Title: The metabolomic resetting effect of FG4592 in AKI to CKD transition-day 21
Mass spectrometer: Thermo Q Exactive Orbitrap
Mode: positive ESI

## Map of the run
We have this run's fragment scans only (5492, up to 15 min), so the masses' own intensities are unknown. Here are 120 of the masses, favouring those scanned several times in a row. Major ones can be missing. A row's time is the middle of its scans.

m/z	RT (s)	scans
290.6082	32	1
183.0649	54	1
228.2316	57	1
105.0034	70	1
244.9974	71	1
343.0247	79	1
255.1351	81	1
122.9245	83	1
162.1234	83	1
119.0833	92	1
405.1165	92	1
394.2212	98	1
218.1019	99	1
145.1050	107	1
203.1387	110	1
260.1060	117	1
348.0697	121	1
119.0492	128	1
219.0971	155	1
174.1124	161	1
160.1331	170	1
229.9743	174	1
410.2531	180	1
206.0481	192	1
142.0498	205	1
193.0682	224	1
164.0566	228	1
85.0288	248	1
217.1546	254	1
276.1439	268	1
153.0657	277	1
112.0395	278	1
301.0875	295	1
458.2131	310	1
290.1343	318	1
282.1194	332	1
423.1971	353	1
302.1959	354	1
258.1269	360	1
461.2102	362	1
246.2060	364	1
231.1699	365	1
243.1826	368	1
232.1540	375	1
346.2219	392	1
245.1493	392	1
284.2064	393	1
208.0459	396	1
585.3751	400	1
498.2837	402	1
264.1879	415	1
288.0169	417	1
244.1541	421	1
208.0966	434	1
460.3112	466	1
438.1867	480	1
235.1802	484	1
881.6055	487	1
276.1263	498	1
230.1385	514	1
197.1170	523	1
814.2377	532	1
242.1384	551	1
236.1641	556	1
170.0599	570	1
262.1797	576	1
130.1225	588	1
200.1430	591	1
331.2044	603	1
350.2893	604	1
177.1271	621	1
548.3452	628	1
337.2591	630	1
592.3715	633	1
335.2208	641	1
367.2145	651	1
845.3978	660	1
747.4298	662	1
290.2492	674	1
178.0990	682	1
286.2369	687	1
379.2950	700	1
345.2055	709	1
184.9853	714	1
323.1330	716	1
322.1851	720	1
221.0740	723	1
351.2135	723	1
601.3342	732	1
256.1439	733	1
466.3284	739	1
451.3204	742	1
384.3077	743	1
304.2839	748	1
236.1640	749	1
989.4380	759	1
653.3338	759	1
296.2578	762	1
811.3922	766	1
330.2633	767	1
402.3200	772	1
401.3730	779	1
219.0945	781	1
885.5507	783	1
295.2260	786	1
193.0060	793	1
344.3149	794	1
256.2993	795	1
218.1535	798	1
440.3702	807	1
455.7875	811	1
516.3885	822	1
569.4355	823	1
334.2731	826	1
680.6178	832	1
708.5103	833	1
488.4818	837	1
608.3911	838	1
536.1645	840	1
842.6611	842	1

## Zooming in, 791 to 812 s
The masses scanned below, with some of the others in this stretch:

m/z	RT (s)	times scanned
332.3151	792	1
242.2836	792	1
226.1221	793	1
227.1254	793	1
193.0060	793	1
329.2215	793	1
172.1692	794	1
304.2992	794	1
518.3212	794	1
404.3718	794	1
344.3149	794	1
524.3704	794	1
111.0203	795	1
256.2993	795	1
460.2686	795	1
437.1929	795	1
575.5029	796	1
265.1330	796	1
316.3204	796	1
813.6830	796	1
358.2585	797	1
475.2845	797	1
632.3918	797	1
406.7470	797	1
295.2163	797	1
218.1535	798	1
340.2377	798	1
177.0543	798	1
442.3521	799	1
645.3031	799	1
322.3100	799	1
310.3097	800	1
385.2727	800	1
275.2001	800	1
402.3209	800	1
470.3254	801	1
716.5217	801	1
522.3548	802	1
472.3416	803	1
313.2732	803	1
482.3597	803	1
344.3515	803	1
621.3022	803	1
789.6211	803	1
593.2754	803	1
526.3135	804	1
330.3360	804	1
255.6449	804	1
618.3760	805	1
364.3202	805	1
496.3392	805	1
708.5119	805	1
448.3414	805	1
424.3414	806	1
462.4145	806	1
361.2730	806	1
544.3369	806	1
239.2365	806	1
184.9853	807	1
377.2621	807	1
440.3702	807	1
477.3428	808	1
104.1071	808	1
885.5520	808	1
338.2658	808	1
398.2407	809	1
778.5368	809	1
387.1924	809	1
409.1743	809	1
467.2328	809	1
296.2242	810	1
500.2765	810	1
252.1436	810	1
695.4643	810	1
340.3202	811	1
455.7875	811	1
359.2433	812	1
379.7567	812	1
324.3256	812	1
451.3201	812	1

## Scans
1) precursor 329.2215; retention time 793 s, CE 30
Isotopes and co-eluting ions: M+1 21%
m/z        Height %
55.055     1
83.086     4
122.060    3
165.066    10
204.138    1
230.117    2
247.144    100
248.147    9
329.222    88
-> Ion C20H29N2O2+; neutral C20H28N2O2, RDBE 8; structure open.
Assigned peaks: 165.066 C8H9N2O2+; 247.144 C14H19N2O2+ (loss of C6H10); 329.222 precursor

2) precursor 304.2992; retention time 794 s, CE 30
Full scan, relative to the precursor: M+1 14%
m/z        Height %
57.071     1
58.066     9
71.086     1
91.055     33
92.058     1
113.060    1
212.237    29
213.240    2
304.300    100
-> [M]+ of C21H38N: Benzododecinium, CCCCCCCCCCCC[N+](C)(C)Cc1ccccc1, or an isomer much like it. (p = 0.96). Likely class: Benzene and substituted derivatives.
Assigned peaks: 58.066 C3H8N+; 91.055 C7H7+; 212.237 C14H30N+ (loss of C7H8); 304.300 precursor

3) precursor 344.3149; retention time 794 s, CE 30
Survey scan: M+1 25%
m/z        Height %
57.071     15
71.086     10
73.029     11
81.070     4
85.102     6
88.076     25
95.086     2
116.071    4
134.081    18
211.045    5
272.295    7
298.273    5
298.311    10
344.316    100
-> Ion formula C20H42NO3+; adduct and structure open. (p = 0.96).
Assigned peaks: 57.071 C4H9+; 71.086 C5H11+; 73.029 C3H5O2+; 81.070 C6H9+; 85.102 C6H13+; 88.076 C4H10NO+; 95.086 C7H11+; 116.071 C5H10NO2+; 134.081 C5H12NO3+; 272.295 C17H38NO+ (loss of C3H4O2); 298.311 C19H40NO+ (loss of CH2O2); 344.316 precursor

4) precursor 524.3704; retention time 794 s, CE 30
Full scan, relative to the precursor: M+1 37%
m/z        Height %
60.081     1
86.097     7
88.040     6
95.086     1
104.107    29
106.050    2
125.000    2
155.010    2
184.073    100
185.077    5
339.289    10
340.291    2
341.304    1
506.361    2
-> [M+H]+ of LPC 18:0, C26H54NO7P (rule-based lipid annotation). The spectrum gives chain length, not branching or attachment site.
Assigned peaks: 86.097 C5H12N+; 88.040 C3H6NO2+; 104.107 C5H14NO+; 184.073 C5H15NO4P+; 339.289 C21H39O3+

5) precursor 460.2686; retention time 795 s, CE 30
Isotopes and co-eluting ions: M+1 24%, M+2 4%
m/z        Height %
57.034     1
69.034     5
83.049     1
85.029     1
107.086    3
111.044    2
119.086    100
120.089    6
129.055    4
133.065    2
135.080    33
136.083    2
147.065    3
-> The ion is best explained as C26H38NO6+.
Assigned peaks: 69.034 C4H5O+; 119.086 C9H11+; 129.055 C6H9O3+; 135.080 C9H11O+

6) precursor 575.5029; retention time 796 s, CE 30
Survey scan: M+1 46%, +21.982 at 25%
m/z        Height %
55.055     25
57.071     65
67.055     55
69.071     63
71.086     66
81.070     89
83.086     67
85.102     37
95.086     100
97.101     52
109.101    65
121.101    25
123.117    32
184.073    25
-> Likely formula C37H68O5 ([M+H-H2O]+, ion C37H67O4+). (p = 0.93). Likely class: Glycerolipids.
Assigned peaks: 55.055 C4H7+; 57.071 C4H9+; 67.055 C5H7+; 69.071 C5H9+; 71.086 C5H11+; 81.070 C6H9+; 83.086 C6H11+; 85.102 C6H13+; 95.086 C7H11+; 97.101 C7H13+; 109.101 C8H13+; 121.101 C9H13+; 123.117 C9H15+

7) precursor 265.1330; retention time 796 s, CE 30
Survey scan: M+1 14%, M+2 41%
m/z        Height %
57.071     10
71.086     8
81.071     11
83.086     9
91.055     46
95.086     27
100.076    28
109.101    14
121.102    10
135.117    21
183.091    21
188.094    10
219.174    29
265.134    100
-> By mass alone: 121.102 C9H13+, 100.076 C5H10NO+, 95.086 C7H11+, 91.055 C7H7+, 83.086 C6H11+, 81.071 C6H9+. Commonly read as 91.055 (benzyl or tropylium), though other structures fit.

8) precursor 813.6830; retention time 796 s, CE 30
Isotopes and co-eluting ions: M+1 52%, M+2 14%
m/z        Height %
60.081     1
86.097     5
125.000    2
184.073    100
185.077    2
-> SM 42:2;O2, C47H93N2O6P, [M+H]+; sphingomyelin by its class-specific fragments. Only the total of carbons and double bonds is known.
Assigned peaks: 86.097 C5H12N+; 184.073 C5H15NO4P+

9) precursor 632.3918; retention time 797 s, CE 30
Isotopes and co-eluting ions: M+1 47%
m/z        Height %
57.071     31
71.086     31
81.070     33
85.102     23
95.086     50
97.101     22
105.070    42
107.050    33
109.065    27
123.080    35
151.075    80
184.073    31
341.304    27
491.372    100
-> By mass alone: 123.080 C8H11O+, 109.065 C7H9O+, 107.050 C7H7O+, 105.070 C8H9+, 97.101 C7H13+, 95.086 C7H11+, 85.102 C6H13+, 81.070 C6H9+, 71.086 C5H11+.

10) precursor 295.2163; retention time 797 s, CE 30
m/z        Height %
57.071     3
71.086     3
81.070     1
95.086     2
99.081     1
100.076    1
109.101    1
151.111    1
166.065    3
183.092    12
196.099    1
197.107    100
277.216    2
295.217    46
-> Level 4: C20H26N2 | [M+H]+.
Assigned peaks: 183.092 C12H11N2+; 197.107 C13H13N2+ (loss of C7H14); 295.217 precursor

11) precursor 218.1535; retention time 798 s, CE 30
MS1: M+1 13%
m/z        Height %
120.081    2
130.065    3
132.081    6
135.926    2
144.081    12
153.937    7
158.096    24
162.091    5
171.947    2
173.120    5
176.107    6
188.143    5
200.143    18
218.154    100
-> Likely formula C14H19NO ([M+H]+, ion C14H20NO+). (p = 0.87).
Assigned peaks: 120.081 C8H10N+ (loss of C6H10O); 130.065 C9H8N+ (loss of C5H12O); 132.081 C9H10N+ (loss of C5H10O); 144.081 C10H10N+ (loss of C4H10O); 158.096 C11H12N+ (loss of C3H8O); 162.091 C10H12NO+ (loss of C4H8); 173.120 C12H15N+•; 176.107 C11H14NO+ (loss of C3H6); 188.143 C13H18N+ (loss of CH2O); 200.143 C14H18N+ (loss of H2O); 218.154 precursor

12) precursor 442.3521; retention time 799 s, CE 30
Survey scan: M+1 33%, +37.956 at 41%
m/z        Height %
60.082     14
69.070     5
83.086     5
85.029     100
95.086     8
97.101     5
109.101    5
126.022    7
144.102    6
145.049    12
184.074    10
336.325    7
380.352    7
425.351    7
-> CAR 18:1;O, C25H47NO5, [M+H]+; acylcarnitine by its class-specific fragments. Only the carbons, unsaturation and extra oxygens of the chain are known.
Assigned peaks: 60.082 C3H10N+; 69.070 C5H9+; 83.086 C6H11+; 85.029 C4H5O2+; 95.086 C7H11+; 97.101 C7H13+; 109.101 C8H13+; 144.102 C7H14NO2+; 145.049 C6H9O4+; 380.352 C24H46NO2+ (loss of CH2O3)

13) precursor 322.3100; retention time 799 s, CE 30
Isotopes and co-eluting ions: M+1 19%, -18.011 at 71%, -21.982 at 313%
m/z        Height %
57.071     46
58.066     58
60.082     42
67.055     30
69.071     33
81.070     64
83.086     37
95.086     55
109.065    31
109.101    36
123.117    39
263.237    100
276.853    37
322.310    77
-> Tentative composition C21H40NO+. (p = 0.78).
Assigned peaks: 57.071 C4H9+; 58.066 C3H8N+; 60.082 C3H10N+; 67.055 C5H7+; 69.071 C5H9+; 81.070 C6H9+; 83.086 C6H11+; 95.086 C7H11+; 109.065 C7H9O+; 109.101 C8H13+; 123.117 C9H15+; 263.237 C18H31O+ (loss of C3H9N); 322.310 precursor

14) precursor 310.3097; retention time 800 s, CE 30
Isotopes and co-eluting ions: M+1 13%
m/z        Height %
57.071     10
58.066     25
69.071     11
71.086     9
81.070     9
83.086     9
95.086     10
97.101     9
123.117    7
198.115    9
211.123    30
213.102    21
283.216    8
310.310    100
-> Ion formula C20H40NO+; adduct and structure open. (p = 0.90).
Assigned peaks: 57.071 C4H9+; 58.066 C3H8N+; 69.071 C5H9+; 71.086 C5H11+; 81.070 C6H9+; 83.086 C6H11+; 95.086 C7H11+; 97.101 C7H13+; 123.117 C9H15+; 310.310 precursor

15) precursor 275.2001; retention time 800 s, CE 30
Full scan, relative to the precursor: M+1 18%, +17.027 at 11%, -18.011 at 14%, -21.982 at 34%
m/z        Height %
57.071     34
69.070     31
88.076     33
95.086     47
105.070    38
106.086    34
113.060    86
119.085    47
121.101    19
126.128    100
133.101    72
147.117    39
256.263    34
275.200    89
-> Ion formula C18H27O2+; adduct and structure open. (p = 0.99).
Assigned peaks: 57.071 C4H9+; 69.070 C5H9+; 95.086 C7H11+; 105.070 C8H9+; 113.060 C6H9O2+; 119.085 C9H11+; 121.101 C9H13+; 133.101 C10H13+; 147.117 C11H15+; 275.200 precursor

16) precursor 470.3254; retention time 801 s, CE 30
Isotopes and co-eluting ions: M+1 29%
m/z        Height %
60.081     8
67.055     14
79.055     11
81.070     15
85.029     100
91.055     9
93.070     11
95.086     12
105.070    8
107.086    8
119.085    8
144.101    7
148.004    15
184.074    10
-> Ion formula C29H44NO4+; adduct and structure open. (p = 0.99). Likely class: Fatty Acyls.
Assigned peaks: 60.081 C3H10N+; 67.055 C5H7+; 79.055 C6H7+; 81.070 C6H9+; 85.029 C4H5O2+; 91.055 C7H7+; 93.070 C7H9+; 95.086 C7H11+; 105.070 C8H9+; 107.086 C8H11+; 119.085 C9H11+; 144.101 C7H14NO2+

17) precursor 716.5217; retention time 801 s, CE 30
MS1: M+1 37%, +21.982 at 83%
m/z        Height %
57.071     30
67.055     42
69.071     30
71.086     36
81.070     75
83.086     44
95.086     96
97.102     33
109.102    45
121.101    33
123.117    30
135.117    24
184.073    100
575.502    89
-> Ion formula C39H75NO8P+; adduct and structure open. (p = 1.00). Likely class: Glycerophospholipids.
Assigned peaks: 57.071 C4H9+; 67.055 C5H7+; 69.071 C5H9+; 71.086 C5H11+; 81.070 C6H9+; 83.086 C6H11+; 95.086 C7H11+; 97.102 C7H13+; 109.102 C8H13+; 121.101 C9H13+; 123.117 C9H15+; 135.117 C10H15+; 184.073 C5H15NO4P+

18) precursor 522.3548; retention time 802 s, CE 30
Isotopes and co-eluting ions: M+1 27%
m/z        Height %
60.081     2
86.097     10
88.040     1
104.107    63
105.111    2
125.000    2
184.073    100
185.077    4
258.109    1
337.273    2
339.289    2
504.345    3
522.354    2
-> Lipid: LPC 18:1 (C26H52NO7P, [M+H]+). The chain is known only by its carbons and double bonds.
Assigned peaks: 86.097 C5H12N+; 104.107 C5H14NO+; 184.073 C5H15NO4P+; 522.354 precursor

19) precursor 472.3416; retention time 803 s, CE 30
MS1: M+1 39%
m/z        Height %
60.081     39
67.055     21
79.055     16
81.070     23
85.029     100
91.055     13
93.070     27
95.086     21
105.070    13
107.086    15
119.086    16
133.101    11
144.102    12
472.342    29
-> Ion formula C29H46NO4+; adduct and structure open. (p = 1.00). Likely class: Fatty Acyls.
Assigned peaks: 60.081 C3H10N+; 67.055 C5H7+; 79.055 C6H7+; 81.070 C6H9+; 85.029 C4H5O2+; 91.055 C7H7+; 93.070 C7H9+; 95.086 C7H11+; 105.070 C8H9+; 107.086 C8H11+; 119.086 C9H11+; 133.101 C10H13+; 144.102 C7H14NO2+; 472.342 precursor

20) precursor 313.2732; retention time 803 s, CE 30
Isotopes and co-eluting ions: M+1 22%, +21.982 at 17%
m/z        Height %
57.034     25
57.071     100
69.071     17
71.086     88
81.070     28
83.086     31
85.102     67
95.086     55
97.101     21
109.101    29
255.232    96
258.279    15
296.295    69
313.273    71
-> Ion formula C19H37O3+; adduct and structure open. (p = 1.00).
Assigned peaks: 57.034 C3H5O+; 57.071 C4H9+; 69.071 C5H9+; 71.086 C5H11+; 81.070 C6H9+; 83.086 C6H11+; 85.102 C6H13+; 95.086 C7H11+; 97.101 C7H13+; 109.101 C8H13+; 255.232 C16H31O2+ (loss of C3H6O); 313.273 precursor

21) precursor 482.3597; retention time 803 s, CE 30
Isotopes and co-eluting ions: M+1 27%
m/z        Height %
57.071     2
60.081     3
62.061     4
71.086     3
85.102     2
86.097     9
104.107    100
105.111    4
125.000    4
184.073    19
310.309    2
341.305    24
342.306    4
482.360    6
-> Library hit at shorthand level: LPC O-16:0 | C24H52NO6P | [M+H]+.
Assigned peaks: 57.071 C4H9+; 60.081 C3H10N+; 71.086 C5H11+; 85.102 C6H13+; 86.097 C5H12N+; 104.107 C5H14NO+; 125.000 C2H6O4P+; 184.073 C5H15NO4P+; 482.360 precursor

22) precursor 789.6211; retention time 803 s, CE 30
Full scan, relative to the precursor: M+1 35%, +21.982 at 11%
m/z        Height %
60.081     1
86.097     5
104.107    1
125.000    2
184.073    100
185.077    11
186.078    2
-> Probably PC 36:1, C44H86NO8P, as [M+H]+. The selected precursor is its M+1 isotope peak. (p = 0.84)

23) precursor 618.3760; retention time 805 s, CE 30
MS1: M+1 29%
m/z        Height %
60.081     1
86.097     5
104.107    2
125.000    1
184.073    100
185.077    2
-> Tentative composition C31H57NO9P+. (p = 0.62).
Assigned peaks: 86.097 C5H12N+; 184.073 C5H15NO4P+

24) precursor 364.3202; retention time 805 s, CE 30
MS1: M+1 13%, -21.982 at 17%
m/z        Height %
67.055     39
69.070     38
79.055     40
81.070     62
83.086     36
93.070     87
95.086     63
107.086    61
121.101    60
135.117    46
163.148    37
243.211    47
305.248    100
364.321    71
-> Likely formula C23H42NO2 ([M]+, ion C23H42NO2+). (p = 0.84). Likely class: Organonitrogen compounds.
Assigned peaks: 67.055 C5H7+; 69.070 C5H9+; 79.055 C6H7+; 81.070 C6H9+; 83.086 C6H11+; 93.070 C7H9+; 95.086 C7H11+; 107.086 C8H11+; 121.101 C9H13+; 135.117 C10H15+; 163.148 C12H19+; 305.248 C20H33O2+ (loss of C3H9N); 364.321 precursor

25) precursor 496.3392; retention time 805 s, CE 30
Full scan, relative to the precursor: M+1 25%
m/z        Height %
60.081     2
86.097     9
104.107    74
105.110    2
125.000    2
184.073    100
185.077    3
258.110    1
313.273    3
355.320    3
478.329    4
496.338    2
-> Lipid: LPC 16:0 (C24H50NO7P, [M+H]+). Branching and the place of the chain on the backbone are not determined.
Assigned peaks: 86.097 C5H12N+; 104.107 C5H14NO+; 184.073 C5H15NO4P+; 478.329 C24H49NO6P+ (loss of H2O); 496.338 precursor

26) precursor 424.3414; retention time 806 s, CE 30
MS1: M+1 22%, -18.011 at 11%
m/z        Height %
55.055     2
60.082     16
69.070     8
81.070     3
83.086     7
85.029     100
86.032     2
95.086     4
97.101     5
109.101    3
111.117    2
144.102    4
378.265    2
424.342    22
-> Ion formula C25H46NO4+; adduct and structure open. (p = 1.00). Likely class: Fatty Acyls.
Assigned peaks: 60.082 C3H10N+; 69.070 C5H9+; 83.086 C6H11+; 85.029 C4H5O2+; 95.086 C7H11+; 97.101 C7H13+; 424.342 precursor

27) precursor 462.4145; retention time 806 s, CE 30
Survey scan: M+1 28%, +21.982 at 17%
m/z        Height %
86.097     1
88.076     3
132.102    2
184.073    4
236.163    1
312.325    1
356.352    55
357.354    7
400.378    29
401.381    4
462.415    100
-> Tentative composition C26H56NO5+. (p = 0.84).
Assigned peaks: 88.076 C4H10NO+; 356.352 C22H46NO2+; 400.378 C24H50NO3+ (loss of C2H6O2); 462.415 precursor

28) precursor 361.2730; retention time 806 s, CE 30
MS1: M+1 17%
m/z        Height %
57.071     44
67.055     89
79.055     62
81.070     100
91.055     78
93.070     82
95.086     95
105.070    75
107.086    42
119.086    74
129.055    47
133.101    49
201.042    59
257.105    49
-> Ion formula C23H37O3+; adduct and structure open. (p = 1.00).
Assigned peaks: 57.071 C4H9+; 67.055 C5H7+; 79.055 C6H7+; 81.070 C6H9+; 91.055 C7H7+; 93.070 C7H9+; 95.086 C7H11+; 105.070 C8H9+; 107.086 C8H11+; 119.086 C9H11+; 129.055 C6H9O3+; 133.101 C10H13+

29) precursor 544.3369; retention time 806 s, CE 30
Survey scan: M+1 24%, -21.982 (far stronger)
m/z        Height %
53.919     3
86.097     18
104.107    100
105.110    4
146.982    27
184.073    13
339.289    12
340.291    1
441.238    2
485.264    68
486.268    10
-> Comes out with scan 18, and together they fit one molecule, C26H52NO7P, as [M+H]+ there and [M+Na]+ here. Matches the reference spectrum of LPC 18:1: C26H52NO7P, ion [M+Na]+. Double-bond position and branching are not determined.
Assigned peaks: 86.097 C5H12N+; 104.107 C5H14NO+; 146.982 C2H5NaO4P+; 339.289 C21H39O3+; 441.238 C21H39NaO6P+; 485.264 C23H43NaO7P+ (loss of C3H9N)

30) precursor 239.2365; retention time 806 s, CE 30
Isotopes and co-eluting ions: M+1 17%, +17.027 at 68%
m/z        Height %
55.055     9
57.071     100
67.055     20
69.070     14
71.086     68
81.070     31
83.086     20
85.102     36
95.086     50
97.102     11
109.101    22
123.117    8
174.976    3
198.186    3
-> Ion formula C16H31O+; adduct and structure open. (p = 1.00). Likely class: Fatty Acyls.
Assigned peaks: 55.055 C4H7+; 57.071 C4H9+; 67.055 C5H7+; 69.070 C5H9+; 71.086 C5H11+; 81.070 C6H9+; 83.086 C6H11+; 85.102 C6H13+; 95.086 C7H11+; 97.102 C7H13+; 109.101 C8H13+; 123.117 C9H15+

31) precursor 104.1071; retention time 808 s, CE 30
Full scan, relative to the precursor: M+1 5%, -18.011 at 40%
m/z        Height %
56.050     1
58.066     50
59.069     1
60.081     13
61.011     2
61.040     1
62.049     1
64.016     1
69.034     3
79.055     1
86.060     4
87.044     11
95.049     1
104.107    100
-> Ion formula C5H14NO+; adduct and structure open. (p = 1.00). Likely class: Organonitrogen compounds. May be an in-source fragment.
Assigned peaks: 58.066 C3H8N+ (loss of C2H6O); 60.081 C3H10N+ (loss of C2H4O); 104.107 precursor

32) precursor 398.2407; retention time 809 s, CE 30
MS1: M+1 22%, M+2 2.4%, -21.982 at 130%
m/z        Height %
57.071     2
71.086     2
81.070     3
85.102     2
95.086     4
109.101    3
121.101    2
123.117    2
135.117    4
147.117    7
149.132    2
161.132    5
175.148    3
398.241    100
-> Ion formula C21H33N3NaO3+; adduct and structure open. (p = 0.93). Likely class: Benzene and substituted derivatives. Another ion of the same compound would help confirm this.
Assigned peaks: 57.071 C4H9+; 71.086 C5H11+; 81.070 C6H9+; 85.102 C6H13+; 95.086 C7H11+; 109.101 C8H13+; 121.101 C9H13+; 123.117 C9H15+; 135.117 C10H15+; 147.117 C11H15+; 149.132 C11H17+; 161.132 C12H17+; 175.148 C13H19+; 398.241 precursor

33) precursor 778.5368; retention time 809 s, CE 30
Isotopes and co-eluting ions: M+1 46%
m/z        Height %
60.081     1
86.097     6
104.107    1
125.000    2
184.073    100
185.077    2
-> phosphatidylcholine; PC 36:6; C44H76NO8P; [M+H]+. Sum composition; the individual chains are not resolved.
Assigned peaks: 86.097 C5H12N+; 184.073 C5H15NO4P+

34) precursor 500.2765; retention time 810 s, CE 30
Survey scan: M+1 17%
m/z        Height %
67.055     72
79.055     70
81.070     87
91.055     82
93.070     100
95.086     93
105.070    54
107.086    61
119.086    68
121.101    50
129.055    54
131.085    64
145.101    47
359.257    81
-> Ion formula C25H43NO7P+; adduct and structure open. (p = 1.00).
Assigned peaks: 67.055 C5H7+; 79.055 C6H7+; 81.070 C6H9+; 91.055 C7H7+; 93.070 C7H9+; 95.086 C7H11+; 105.070 C8H9+; 107.086 C8H11+; 119.086 C9H11+; 121.101 C9H13+; 129.055 C6H9O3+; 131.085 C10H11+; 145.101 C11H13+

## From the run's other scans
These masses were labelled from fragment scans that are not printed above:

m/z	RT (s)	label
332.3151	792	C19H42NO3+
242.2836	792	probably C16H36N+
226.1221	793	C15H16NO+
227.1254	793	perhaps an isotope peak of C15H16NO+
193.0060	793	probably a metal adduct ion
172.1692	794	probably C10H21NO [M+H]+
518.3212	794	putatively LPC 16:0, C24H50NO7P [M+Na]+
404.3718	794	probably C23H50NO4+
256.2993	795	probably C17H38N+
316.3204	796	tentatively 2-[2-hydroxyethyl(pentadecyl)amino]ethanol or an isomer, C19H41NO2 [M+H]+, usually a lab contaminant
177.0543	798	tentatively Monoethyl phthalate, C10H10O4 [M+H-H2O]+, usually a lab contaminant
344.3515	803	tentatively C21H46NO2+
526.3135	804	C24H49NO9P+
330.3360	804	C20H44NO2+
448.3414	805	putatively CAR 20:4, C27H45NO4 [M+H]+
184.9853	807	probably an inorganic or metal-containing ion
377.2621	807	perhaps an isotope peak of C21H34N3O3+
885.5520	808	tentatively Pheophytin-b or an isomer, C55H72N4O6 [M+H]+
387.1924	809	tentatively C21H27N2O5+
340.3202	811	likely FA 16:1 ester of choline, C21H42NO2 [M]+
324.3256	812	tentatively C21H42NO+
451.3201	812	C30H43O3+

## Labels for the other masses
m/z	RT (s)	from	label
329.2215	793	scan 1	C20H29N2O2+
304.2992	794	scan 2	Benzododecinium or an isomer, C21H38N [M]+, usually a lab contaminant
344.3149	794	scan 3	C20H42NO3+
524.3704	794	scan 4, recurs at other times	LPC 18:0, C26H54NO7P [M+H]+ (perhaps background, or a peak's tail)
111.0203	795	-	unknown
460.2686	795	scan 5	C26H38NO6+
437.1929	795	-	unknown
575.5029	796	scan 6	probably C37H68O5 [M+H-H2O]+
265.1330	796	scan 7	unknown
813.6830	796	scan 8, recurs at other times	SM 42:2;O2, C47H93N2O6P [M+H]+ (perhaps background, or a peak's tail)
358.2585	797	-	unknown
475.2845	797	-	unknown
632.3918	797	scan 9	unknown
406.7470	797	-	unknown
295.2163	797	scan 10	probably C20H26N2 [M+H]+
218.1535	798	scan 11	probably C14H19NO [M+H]+
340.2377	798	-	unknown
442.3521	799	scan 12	CAR 18:1;O, C25H47NO5 [M+H]+
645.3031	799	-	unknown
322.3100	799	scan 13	tentatively C21H40NO+
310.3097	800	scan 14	C20H40NO+
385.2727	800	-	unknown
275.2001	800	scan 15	C18H27O2+
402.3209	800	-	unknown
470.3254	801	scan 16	C29H44NO4+
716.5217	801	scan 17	C39H75NO8P+
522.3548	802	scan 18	LPC 18:1, C26H52NO7P [M+H]+
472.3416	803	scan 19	C29H46NO4+
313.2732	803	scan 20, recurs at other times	C19H37O3+ (perhaps background, or a peak's tail)
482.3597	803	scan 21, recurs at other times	putatively LPC O-16:0, C24H52NO6P [M+H]+ (perhaps background, or a peak's tail)
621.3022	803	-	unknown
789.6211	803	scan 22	perhaps an isotope peak of C44H87NO8P+
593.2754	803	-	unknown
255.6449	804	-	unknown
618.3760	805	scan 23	tentatively C31H57NO9P+
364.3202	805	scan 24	probably C23H42NO2 [M]+
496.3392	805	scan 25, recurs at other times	LPC 16:0, C24H50NO7P [M+H]+ (perhaps background, or a peak's tail)
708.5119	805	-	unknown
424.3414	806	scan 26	C25H46NO4+
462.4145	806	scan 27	tentatively C26H56NO5+
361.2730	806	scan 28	C23H37O3+
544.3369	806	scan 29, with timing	probably [M+Na]+ of the molecule that gives 522.3548 (LPC 18:1)
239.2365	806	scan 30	C16H31O+
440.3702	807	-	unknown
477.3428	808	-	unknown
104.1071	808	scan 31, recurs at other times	C5H14NO+ (perhaps background, or a peak's tail)
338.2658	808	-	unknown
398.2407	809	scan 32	probably C21H33N3NaO3+
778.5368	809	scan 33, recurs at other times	PC 36:6, C44H76NO8P [M+H]+ (perhaps background, or a peak's tail)
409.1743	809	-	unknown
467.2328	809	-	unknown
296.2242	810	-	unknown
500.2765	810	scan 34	C25H43NO7P+
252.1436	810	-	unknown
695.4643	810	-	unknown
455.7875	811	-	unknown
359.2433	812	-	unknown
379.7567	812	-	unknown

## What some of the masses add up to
- At 802 s, 2 masses probably come from one molecule, LPC 18:1 (C26H52NO7P): 522.3548 [M+H]+ and 544.3369 [M+Na]+.